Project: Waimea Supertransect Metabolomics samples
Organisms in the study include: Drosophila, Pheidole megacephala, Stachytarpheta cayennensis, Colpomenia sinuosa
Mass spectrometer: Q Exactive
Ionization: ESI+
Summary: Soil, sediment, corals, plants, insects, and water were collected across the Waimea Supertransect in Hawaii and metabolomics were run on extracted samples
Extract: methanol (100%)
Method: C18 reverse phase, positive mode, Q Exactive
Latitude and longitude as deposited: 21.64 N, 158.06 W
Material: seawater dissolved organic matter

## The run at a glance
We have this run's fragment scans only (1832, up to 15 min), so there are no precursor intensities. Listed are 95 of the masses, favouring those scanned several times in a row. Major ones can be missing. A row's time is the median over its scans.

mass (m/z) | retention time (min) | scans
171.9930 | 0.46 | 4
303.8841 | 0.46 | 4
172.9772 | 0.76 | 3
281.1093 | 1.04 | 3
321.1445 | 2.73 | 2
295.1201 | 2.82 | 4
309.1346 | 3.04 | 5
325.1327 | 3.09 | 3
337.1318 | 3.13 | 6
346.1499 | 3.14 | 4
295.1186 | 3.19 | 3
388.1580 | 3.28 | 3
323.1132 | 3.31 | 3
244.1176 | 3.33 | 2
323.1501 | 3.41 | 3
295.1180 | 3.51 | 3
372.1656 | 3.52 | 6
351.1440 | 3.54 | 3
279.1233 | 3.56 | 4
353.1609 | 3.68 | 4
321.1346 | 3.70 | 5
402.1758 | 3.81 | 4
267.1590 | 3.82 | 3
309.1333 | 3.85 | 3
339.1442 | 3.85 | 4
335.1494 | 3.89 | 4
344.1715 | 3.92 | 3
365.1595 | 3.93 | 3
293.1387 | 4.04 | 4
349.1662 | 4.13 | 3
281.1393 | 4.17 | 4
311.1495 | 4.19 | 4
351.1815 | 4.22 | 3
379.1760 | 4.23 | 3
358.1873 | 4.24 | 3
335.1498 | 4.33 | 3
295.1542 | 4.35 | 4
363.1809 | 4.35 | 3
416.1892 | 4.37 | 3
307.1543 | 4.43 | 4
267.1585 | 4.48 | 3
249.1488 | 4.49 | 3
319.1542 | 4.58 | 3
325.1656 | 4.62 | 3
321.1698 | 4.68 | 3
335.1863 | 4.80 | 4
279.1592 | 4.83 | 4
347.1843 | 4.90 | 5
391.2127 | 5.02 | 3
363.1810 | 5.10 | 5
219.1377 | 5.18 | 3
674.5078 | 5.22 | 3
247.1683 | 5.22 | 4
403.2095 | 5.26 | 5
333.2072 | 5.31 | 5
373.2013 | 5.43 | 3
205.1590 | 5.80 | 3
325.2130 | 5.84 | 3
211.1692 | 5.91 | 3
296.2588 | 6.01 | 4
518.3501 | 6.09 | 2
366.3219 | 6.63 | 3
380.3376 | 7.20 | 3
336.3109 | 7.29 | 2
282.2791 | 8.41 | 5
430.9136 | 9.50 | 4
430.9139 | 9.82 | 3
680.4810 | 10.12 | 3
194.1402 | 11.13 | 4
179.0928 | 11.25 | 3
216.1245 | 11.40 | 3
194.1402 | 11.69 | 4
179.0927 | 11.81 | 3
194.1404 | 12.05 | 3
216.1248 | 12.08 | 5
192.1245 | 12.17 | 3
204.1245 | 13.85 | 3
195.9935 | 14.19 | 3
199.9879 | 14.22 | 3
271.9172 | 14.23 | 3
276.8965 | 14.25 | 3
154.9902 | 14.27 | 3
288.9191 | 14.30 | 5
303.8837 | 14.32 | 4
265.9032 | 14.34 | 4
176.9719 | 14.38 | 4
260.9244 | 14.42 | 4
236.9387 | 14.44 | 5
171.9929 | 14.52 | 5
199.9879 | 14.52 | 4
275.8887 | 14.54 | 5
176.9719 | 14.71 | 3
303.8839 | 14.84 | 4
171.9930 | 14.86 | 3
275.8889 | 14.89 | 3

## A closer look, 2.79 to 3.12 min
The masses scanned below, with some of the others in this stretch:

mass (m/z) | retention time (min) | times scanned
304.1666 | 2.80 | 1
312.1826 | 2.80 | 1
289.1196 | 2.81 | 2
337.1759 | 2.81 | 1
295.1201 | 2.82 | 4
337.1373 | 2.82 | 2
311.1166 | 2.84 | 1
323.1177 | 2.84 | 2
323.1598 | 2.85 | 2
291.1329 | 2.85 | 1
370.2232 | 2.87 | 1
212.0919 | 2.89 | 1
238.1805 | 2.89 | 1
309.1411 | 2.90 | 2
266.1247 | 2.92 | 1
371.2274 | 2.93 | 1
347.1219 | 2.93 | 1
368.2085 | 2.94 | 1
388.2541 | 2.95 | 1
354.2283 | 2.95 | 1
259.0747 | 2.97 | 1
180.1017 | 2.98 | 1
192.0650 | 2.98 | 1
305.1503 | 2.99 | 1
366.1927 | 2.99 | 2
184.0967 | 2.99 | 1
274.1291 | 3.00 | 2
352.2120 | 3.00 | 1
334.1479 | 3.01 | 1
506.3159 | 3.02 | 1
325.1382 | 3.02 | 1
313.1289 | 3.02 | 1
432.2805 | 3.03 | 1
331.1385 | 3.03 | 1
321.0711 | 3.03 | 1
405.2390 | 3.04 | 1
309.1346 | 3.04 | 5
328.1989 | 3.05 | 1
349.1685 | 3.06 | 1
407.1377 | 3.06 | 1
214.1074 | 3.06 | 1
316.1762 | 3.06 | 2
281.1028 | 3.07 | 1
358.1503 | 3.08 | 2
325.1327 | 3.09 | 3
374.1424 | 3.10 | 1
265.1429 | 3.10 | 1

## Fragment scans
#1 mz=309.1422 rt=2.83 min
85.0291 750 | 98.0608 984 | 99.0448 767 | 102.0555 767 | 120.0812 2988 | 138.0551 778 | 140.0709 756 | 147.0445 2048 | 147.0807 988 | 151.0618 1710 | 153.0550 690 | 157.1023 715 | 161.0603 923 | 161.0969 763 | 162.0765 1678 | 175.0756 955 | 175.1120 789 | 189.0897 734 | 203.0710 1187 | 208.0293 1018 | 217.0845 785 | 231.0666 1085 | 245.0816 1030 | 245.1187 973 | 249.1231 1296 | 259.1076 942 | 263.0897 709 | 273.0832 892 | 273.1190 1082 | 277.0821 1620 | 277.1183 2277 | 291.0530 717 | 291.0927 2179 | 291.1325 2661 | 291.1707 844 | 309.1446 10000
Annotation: Ion formula probably C13H22N2NaO5+. (p = 0.81).
Peak formulas, by exact mass: m/z 85.0291 C4H5O2+; m/z 98.0608 C5H8NO+; m/z 99.0448 C5H7O2+; m/z 102.0555 C4H8NO2+; m/z 120.0812 C8H10N+; m/z 138.0551 C7H8NO2+; m/z 140.0709 C7H10NO2+; m/z 147.0445 C9H7O2+; m/z 147.0807 C10H11O+; m/z 153.0550 C8H9O3+; m/z 157.1023 C12H13+; m/z 161.0603 C10H9O2+; m/z 161.0969 C11H13O+; m/z 162.0765 C6H12NO4+; m/z 175.0756 C11H11O2+; m/z 175.1120 C12H15O+; m/z 189.0897 C10H14NaO2+; m/z 203.0710 C12H11O3+; m/z 217.0845 C11H14NaO3+ loss of C2H8N2O2; m/z 249.1231 C11H18N2NaO3+ loss of C2H4O2; m/z 263.0897 C12H16NaO5+ loss of CH6N2; m/z 277.1183 C12H18N2NaO4+ loss of CH4O; m/z 291.1325 C13H20N2NaO4+ loss of H2O; m/z 309.1446 precursor

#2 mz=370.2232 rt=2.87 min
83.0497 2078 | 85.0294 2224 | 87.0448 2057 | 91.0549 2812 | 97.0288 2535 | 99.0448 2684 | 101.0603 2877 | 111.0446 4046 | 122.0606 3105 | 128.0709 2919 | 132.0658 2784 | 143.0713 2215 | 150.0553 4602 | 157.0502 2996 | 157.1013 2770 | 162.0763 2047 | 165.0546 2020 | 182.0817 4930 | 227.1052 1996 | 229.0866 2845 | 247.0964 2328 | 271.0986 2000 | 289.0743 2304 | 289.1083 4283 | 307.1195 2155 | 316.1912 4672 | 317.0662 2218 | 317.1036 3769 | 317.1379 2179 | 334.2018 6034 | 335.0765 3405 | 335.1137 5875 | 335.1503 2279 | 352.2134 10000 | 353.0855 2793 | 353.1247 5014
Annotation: Mass differences fit H2O to 352.2134, 2 H2O to 334.2018, 3 H2O to 316.1912. Small ions: 157.1013 C12H13+, 143.0713 C7H11O3+, 132.0658 C5H10NO3+, 101.0603 C5H9O2+, 99.0448 C5H7O2+, 91.0549 C7H7+, 87.0448 C4H7O2+, 85.0294 C4H5O2+, 83.0497 C5H7O+. Formula: undetermined. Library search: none.

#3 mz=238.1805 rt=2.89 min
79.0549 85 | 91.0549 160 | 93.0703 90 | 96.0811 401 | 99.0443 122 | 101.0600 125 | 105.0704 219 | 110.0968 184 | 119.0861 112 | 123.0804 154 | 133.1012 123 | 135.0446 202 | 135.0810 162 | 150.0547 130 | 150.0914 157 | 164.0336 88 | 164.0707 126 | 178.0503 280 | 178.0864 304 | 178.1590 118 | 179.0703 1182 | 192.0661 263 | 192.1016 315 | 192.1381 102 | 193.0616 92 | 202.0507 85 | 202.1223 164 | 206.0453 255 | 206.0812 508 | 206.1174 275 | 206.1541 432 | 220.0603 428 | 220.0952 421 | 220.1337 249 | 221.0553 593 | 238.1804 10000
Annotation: Ion formula probably C14H24NO2+. This spectrum alone may not be enough to confirm it.

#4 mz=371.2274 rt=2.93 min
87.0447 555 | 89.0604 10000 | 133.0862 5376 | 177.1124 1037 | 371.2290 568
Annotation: [M+H]+ of C16H34O9: Octaethylene glycol, OCCOCCOCCOCCOCCOCCOCCOCCO. (p = 0.91). Class: Organooxygen compounds.
Peak formulas, by exact mass: m/z 87.0447 C4H7O2+; m/z 89.0604 C4H9O2+; m/z 133.0862 C6H13O3+; m/z 177.1124 C8H17O4+; m/z 371.2290 precursor
Chance of each structure for C16H34O9 [M+H]+: Octaethylene glycol, OCCOCCOCCOCCOCCOCCOCCOCCO: 0.91; other: 0.09

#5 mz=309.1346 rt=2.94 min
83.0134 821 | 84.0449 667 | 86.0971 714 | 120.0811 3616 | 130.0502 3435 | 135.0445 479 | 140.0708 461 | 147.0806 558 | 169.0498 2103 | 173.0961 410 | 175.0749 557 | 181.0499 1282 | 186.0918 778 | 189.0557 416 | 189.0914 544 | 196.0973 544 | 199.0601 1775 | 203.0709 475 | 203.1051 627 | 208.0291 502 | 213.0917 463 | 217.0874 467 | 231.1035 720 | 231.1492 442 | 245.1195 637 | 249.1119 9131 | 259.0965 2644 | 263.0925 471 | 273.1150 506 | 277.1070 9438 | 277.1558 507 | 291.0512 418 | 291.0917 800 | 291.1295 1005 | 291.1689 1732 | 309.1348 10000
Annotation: Small ions: 130.0502 C5H8NO3+, 120.0811 C8H10N+, 86.0971 C5H12N+, 84.0449 C4H6NO+, 83.0134 C4H3O2+. Formula: undetermined. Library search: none.

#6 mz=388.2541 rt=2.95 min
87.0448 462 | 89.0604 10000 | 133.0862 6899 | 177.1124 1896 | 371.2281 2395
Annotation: Elutes with scan 4, and together they fit one molecule, C16H34O9, as [M+H]+ there and [M+NH4]+ here. [M+NH4]+ of C16H34O9: Octaethylene glycol, OCCOCCOCCOCCOCCOCCOCCOCCO. (p = 0.91). Class: Organooxygen compounds.
Peak formulas, by exact mass: m/z 87.0448 C4H7O2+; m/z 89.0604 C4H9O2+; m/z 133.0862 C6H13O3+; m/z 177.1124 C8H17O4+; m/z 371.2281 C16H35O9+ loss of NH3
Chance of each structure for C16H34O9 [M+NH4]+: Octaethylene glycol, OCCOCCOCCOCCOCCOCCOCCOCCO: 0.91; other: 0.09

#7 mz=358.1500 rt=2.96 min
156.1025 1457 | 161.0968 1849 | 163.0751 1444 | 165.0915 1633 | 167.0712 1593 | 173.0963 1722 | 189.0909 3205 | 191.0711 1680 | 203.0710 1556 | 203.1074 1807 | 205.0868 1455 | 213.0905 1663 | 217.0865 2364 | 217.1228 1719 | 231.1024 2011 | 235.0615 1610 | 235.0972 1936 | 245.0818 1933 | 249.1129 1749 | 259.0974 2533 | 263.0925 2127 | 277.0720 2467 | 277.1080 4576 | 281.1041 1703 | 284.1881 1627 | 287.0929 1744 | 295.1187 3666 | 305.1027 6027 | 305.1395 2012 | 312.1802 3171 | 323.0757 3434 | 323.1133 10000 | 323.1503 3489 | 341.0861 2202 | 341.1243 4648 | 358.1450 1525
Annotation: Likely formula C16H20O8 ([M+NH4]+, ion C16H24NO8+). (p = 0.92).
Peak formulas, by exact mass: m/z 156.1025 C8H14NO2+; m/z 161.0968 C11H13O+; m/z 163.0751 C10H11O2+; m/z 165.0915 C10H13O2+; m/z 167.0712 C9H11O3+; m/z 173.0963 C12H13O+; m/z 189.0909 C12H13O2+; m/z 191.0711 C11H11O3+; m/z 203.1074 C13H15O2+; m/z 205.0868 C12H13O3+; m/z 217.0865 C13H13O3+; m/z 217.1228 C14H17O2+; m/z 231.1024 C14H15O3+; m/z 235.0972 C13H15O4+; m/z 245.0818 C14H13O4+; m/z 249.1129 C14H17O4+; m/z 259.0974 C15H15O4+; m/z 263.0925 C14H15O5+; m/z 277.0720 C14H13O6+; m/z 277.1080 C15H17O5+; m/z 281.1041 C14H17O6+ loss of C2H7NO2; m/z 287.0929 C16H15O5+; m/z 295.1187 C15H19O6+ loss of CH5NO2; m/z 305.1027 C16H17O6+ loss of 2 H2O + NH3; m/z 323.1133 C16H19O7+ loss of H2O + NH3; m/z 341.1243 C16H21O8+ loss of NH3

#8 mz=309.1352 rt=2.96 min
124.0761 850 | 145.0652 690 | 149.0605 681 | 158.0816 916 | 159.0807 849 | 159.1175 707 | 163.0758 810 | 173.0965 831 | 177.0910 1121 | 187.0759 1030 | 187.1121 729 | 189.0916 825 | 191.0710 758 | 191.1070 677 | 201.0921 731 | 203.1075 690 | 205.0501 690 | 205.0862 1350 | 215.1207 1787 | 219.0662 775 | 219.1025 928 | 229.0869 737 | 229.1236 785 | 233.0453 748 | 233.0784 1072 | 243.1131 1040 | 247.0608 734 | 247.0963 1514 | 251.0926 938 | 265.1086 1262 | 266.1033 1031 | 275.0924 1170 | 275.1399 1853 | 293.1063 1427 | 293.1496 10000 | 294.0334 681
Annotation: Small ions: 159.1175 C12H15+. Formula: undetermined. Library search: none.

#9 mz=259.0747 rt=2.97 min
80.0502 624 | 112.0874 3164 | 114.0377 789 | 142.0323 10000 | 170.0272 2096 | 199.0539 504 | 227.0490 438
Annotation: Likely formula C10H14N2O4S ([M+H]+, ion C10H15N2O4S+). (p = 0.95). Class: Carboxylic acids and derivatives.
Peak formulas, by exact mass: m/z 80.0502 C5H6N+; m/z 114.0377 C5H8NS+; m/z 142.0323 C6H8NOS+; m/z 170.0272 C7H8NO2S+ loss of C3H7NO2; m/z 199.0539 C8H11N2O2S+ loss of C2H4O2; m/z 227.0490 C9H11N2O3S+ loss of CH4O

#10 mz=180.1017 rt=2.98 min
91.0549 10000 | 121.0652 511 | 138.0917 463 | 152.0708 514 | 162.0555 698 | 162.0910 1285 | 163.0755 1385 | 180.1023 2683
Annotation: Likely formula C10H13NO2 ([M+H]+, ion C10H14NO2+). (p = 0.97).
Peak formulas, by exact mass: m/z 91.0549 C7H7+ loss of C3H7NO2; m/z 121.0652 C8H9O+ loss of C2H5NO; m/z 138.0917 C8H12NO+ loss of C2H2O; m/z 152.0708 C8H10NO2+ loss of C2H4; m/z 162.0910 C10H12NO+ loss of H2O; m/z 163.0755 C10H11O2+ loss of NH3; m/z 180.1023 precursor
Chance of each structure for C10H13NO2 [M+H]+: 2-(benzylamino)propanoic acid, CC(NCc1ccccc1)C(=O)O: 0.34; other: 0.66

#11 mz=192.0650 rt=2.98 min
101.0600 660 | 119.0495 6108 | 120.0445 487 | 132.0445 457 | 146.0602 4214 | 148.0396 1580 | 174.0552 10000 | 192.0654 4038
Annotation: The ion is C10H10NO3+. (p = 1.00).
Peak formulas, by exact mass: m/z 119.0495 C8H7O+ loss of C2H3NO2; m/z 120.0445 C7H6NO+ loss of C3H4O2; m/z 132.0445 C8H6NO+ loss of C2H4O2; m/z 146.0602 C9H8NO+ loss of CH2O2; m/z 148.0396 C8H6NO2+ loss of C2H4O; m/z 174.0552 C10H8NO2+ loss of H2O; m/z 192.0654 precursor

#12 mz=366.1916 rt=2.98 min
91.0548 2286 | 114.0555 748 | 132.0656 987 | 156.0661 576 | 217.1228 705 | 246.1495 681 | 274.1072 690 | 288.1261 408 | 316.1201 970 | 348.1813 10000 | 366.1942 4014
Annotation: Formula only (level 4): C19H27NO6, [M+H]+.
Peak formulas, by exact mass: m/z 91.0548 C7H7+; m/z 114.0555 C5H8NO2+; m/z 132.0656 C5H10NO3+; m/z 156.0661 C7H10NO3+; m/z 217.1228 C14H17O2+; m/z 246.1495 C15H20NO2+; m/z 348.1813 C19H26NO5+ loss of H2O; m/z 366.1942 precursor

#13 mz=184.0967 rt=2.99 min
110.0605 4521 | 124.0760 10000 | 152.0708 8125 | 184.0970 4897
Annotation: The ion is C9H14NO3+. (p = 1.00).
Peak formulas, by exact mass: m/z 110.0605 C6H8NO+ loss of C3H6O2; m/z 124.0760 C7H10NO+ loss of C2H4O2; m/z 152.0708 C8H10NO2+ loss of CH4O; m/z 184.0970 precursor

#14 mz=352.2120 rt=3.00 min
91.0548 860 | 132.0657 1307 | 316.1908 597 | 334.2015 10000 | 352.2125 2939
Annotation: Likely formula C19H29NO5 ([M+H]+, ion C19H30NO5+). (p = 0.96).
Peak formulas, by exact mass: m/z 91.0548 C7H7+; m/z 132.0657 C5H10NO3+; m/z 316.1908 C19H26NO3+ loss of 2 H2O; m/z 334.2015 C19H28NO4+ loss of H2O; m/z 352.2125 precursor

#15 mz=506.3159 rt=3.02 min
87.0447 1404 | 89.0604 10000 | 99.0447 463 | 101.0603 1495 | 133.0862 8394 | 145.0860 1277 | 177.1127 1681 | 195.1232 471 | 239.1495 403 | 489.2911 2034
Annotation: Level 3: related to the [M+NH4]+ ion of undecaethylene glycol, OCCOCCOCCOCCOCCOCCOCCOCCOCCOCCOCCO, with -CH2 (-14.0157 Da). Likely C21H44O12, observed as [M+NH4]+. The scaffold is a hypothesis.
Peak formulas, by exact mass: m/z 87.0447 C4H7O2+; m/z 89.0604 C4H9O2+; m/z 133.0862 C6H13O3+; m/z 177.1127 C8H17O4+; m/z 489.2911 C21H45O12+ loss of NH3

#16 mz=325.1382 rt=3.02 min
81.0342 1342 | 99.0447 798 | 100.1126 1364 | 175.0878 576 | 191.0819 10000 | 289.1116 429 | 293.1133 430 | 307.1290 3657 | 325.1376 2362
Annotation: [M+H]+ of C15H20N2O6, probably Quinoxalinedione + 2Methyl +, Cc1cc2[nH]c(=O)c(=O)n(CC(O)C(O)C(O)CO)c2cc1C. (p = 0.78). Class: Diazanaphthalenes.
Peak formulas, by exact mass: m/z 81.0342 C5H5O+; m/z 99.0447 C5H7O2+; m/z 100.1126 C6H14N+; m/z 175.0878 C10H11N2O+; m/z 191.0819 C10H11N2O2+; m/z 293.1133 C14H17N2O5+ loss of CH4O; m/z 307.1290 C15H19N2O5+ loss of H2O; m/z 325.1376 precursor
Chance of each structure for C15H20N2O6 [M+H]+: Quinoxalinedione + 2Methyl +, Cc1cc2[nH]c(=O)c(=O)n(CC(O)C(O)C(O)CO)c2cc1C: 0.78; other: 0.22

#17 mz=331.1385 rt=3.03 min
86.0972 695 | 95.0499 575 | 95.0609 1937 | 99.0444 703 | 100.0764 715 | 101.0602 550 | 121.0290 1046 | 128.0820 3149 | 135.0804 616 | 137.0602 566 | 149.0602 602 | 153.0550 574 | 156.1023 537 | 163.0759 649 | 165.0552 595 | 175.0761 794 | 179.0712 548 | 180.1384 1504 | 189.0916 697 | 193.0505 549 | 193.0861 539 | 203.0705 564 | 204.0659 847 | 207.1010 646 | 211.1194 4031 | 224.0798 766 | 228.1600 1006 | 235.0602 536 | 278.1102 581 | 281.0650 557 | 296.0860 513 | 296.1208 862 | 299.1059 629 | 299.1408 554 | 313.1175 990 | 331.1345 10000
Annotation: Small ions: 128.0820 C5H10N3O+, 101.0602 C5H9O2+, 100.0764 C5H10NO+, 95.0609 C5H7N2+, 95.0499 C6H7O+, 86.0972 C5H12N+. Formula: undetermined. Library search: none.

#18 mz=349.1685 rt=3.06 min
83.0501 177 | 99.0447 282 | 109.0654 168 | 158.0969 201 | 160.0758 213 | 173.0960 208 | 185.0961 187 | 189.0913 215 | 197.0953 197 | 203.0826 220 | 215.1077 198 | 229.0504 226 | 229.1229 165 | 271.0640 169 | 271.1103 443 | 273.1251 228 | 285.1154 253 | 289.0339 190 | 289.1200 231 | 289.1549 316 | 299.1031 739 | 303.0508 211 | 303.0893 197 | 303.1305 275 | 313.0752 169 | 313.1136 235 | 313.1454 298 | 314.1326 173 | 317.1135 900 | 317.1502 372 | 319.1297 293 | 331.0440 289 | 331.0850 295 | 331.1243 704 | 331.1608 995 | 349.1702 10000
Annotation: Mass differences fit H2O + NH3 to 314.1326. Small ions: 158.0969 C11H12N+, 109.0654 C7H9O+, 99.0447 C5H7O2+, 83.0501 C5H7O+. Formula: undetermined. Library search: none.

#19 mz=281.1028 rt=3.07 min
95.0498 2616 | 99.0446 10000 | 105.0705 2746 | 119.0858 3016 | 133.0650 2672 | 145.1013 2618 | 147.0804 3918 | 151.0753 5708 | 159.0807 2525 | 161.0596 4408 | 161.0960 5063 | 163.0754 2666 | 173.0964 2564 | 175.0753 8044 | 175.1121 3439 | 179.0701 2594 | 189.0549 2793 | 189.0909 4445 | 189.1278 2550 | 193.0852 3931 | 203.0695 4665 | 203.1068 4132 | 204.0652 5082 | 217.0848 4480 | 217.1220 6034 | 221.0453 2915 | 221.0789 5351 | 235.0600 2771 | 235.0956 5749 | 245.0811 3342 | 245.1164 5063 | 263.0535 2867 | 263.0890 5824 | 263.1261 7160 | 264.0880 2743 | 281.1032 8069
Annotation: The ion is C14H17O6+. (p = 0.94).
Peak formulas, by exact mass: m/z 95.0498 C6H7O+; m/z 99.0446 C5H7O2+; m/z 105.0705 C8H9+; m/z 119.0858 C9H11+; m/z 133.0650 C9H9O+; m/z 145.1013 C11H13+; m/z 147.0804 C10H11O+; m/z 151.0753 C9H11O2+; m/z 159.0807 C11H11O+; m/z 161.0596 C10H9O2+; m/z 161.0960 C11H13O+; m/z 163.0754 C10H11O2+; m/z 173.0964 C12H13O+; m/z 175.0753 C11H11O2+; m/z 175.1121 C12H15O+; m/z 179.0701 C10H11O3+; m/z 189.0549 C11H9O3+ loss of C3H8O3; m/z 189.0909 C12H13O2+ loss of C2H4O4; m/z 203.1068 C13H15O2+ loss of CH2O4; m/z 221.0453 C11H9O5+ loss of C3H8O; m/z 235.0600 C12H11O5+ loss of C2H6O; m/z 245.0811 C14H13O4+ loss of 2 H2O; m/z 281.1032 precursor

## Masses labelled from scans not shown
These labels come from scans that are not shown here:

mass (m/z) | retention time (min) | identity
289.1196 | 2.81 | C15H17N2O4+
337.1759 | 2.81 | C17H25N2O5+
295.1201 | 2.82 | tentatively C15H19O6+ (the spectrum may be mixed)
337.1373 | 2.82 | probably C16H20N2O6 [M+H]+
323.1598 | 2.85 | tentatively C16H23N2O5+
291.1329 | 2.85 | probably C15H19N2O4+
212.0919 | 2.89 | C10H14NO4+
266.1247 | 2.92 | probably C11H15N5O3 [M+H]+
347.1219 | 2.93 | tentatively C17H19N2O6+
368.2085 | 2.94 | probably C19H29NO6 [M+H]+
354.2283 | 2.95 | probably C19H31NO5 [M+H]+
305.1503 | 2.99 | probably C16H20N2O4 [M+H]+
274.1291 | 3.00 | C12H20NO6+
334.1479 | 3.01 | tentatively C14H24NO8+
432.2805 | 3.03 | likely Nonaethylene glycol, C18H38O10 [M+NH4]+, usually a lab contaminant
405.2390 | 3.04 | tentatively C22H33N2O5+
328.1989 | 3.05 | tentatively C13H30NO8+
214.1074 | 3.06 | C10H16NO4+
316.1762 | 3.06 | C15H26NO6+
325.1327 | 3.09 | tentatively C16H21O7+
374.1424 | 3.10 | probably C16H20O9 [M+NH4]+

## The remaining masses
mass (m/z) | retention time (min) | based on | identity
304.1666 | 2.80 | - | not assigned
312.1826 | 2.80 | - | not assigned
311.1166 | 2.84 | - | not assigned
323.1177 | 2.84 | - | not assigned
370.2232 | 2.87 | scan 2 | not assigned
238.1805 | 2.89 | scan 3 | tentatively C14H24NO2+
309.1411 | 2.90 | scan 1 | tentatively C13H22N2NaO5+
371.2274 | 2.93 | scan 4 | Octaethylene glycol, C16H34O9 [M+H]+, usually a lab contaminant
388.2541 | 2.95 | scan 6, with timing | probably [M+NH4]+ of the molecule that gives 371.2274 (Octaethylene glycol), usually a lab contaminant
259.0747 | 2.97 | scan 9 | probably C10H14N2O4S [M+H]+
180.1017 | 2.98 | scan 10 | probably C10H13NO2 [M+H]+
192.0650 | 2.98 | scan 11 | C10H10NO3+
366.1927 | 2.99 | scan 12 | probably C19H27NO6 [M+H]+
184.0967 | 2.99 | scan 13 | C9H14NO3+
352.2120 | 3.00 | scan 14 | probably C19H29NO5 [M+H]+
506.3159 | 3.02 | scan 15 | probably C21H44O12 [M+NH4]+, in a PEG-type series, so probably a contaminant
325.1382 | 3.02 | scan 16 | likely Quinoxalinedione + 2Methyl +, C15H20N2O6 [M+H]+
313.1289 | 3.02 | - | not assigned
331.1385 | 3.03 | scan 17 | not assigned
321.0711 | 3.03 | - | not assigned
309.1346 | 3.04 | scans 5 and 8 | not assigned
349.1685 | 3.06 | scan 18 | not assigned
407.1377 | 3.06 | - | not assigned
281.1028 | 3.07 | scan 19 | C14H17O6+
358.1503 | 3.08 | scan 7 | probably C16H20O8 [M+NH4]+
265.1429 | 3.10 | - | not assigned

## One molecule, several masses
- At 2.93 min, 2 masses probably come from one molecule, Octaethylene glycol (C16H34O9), usually a lab contaminant: 371.2274 [M+H]+ and 388.2541 [M+NH4]+.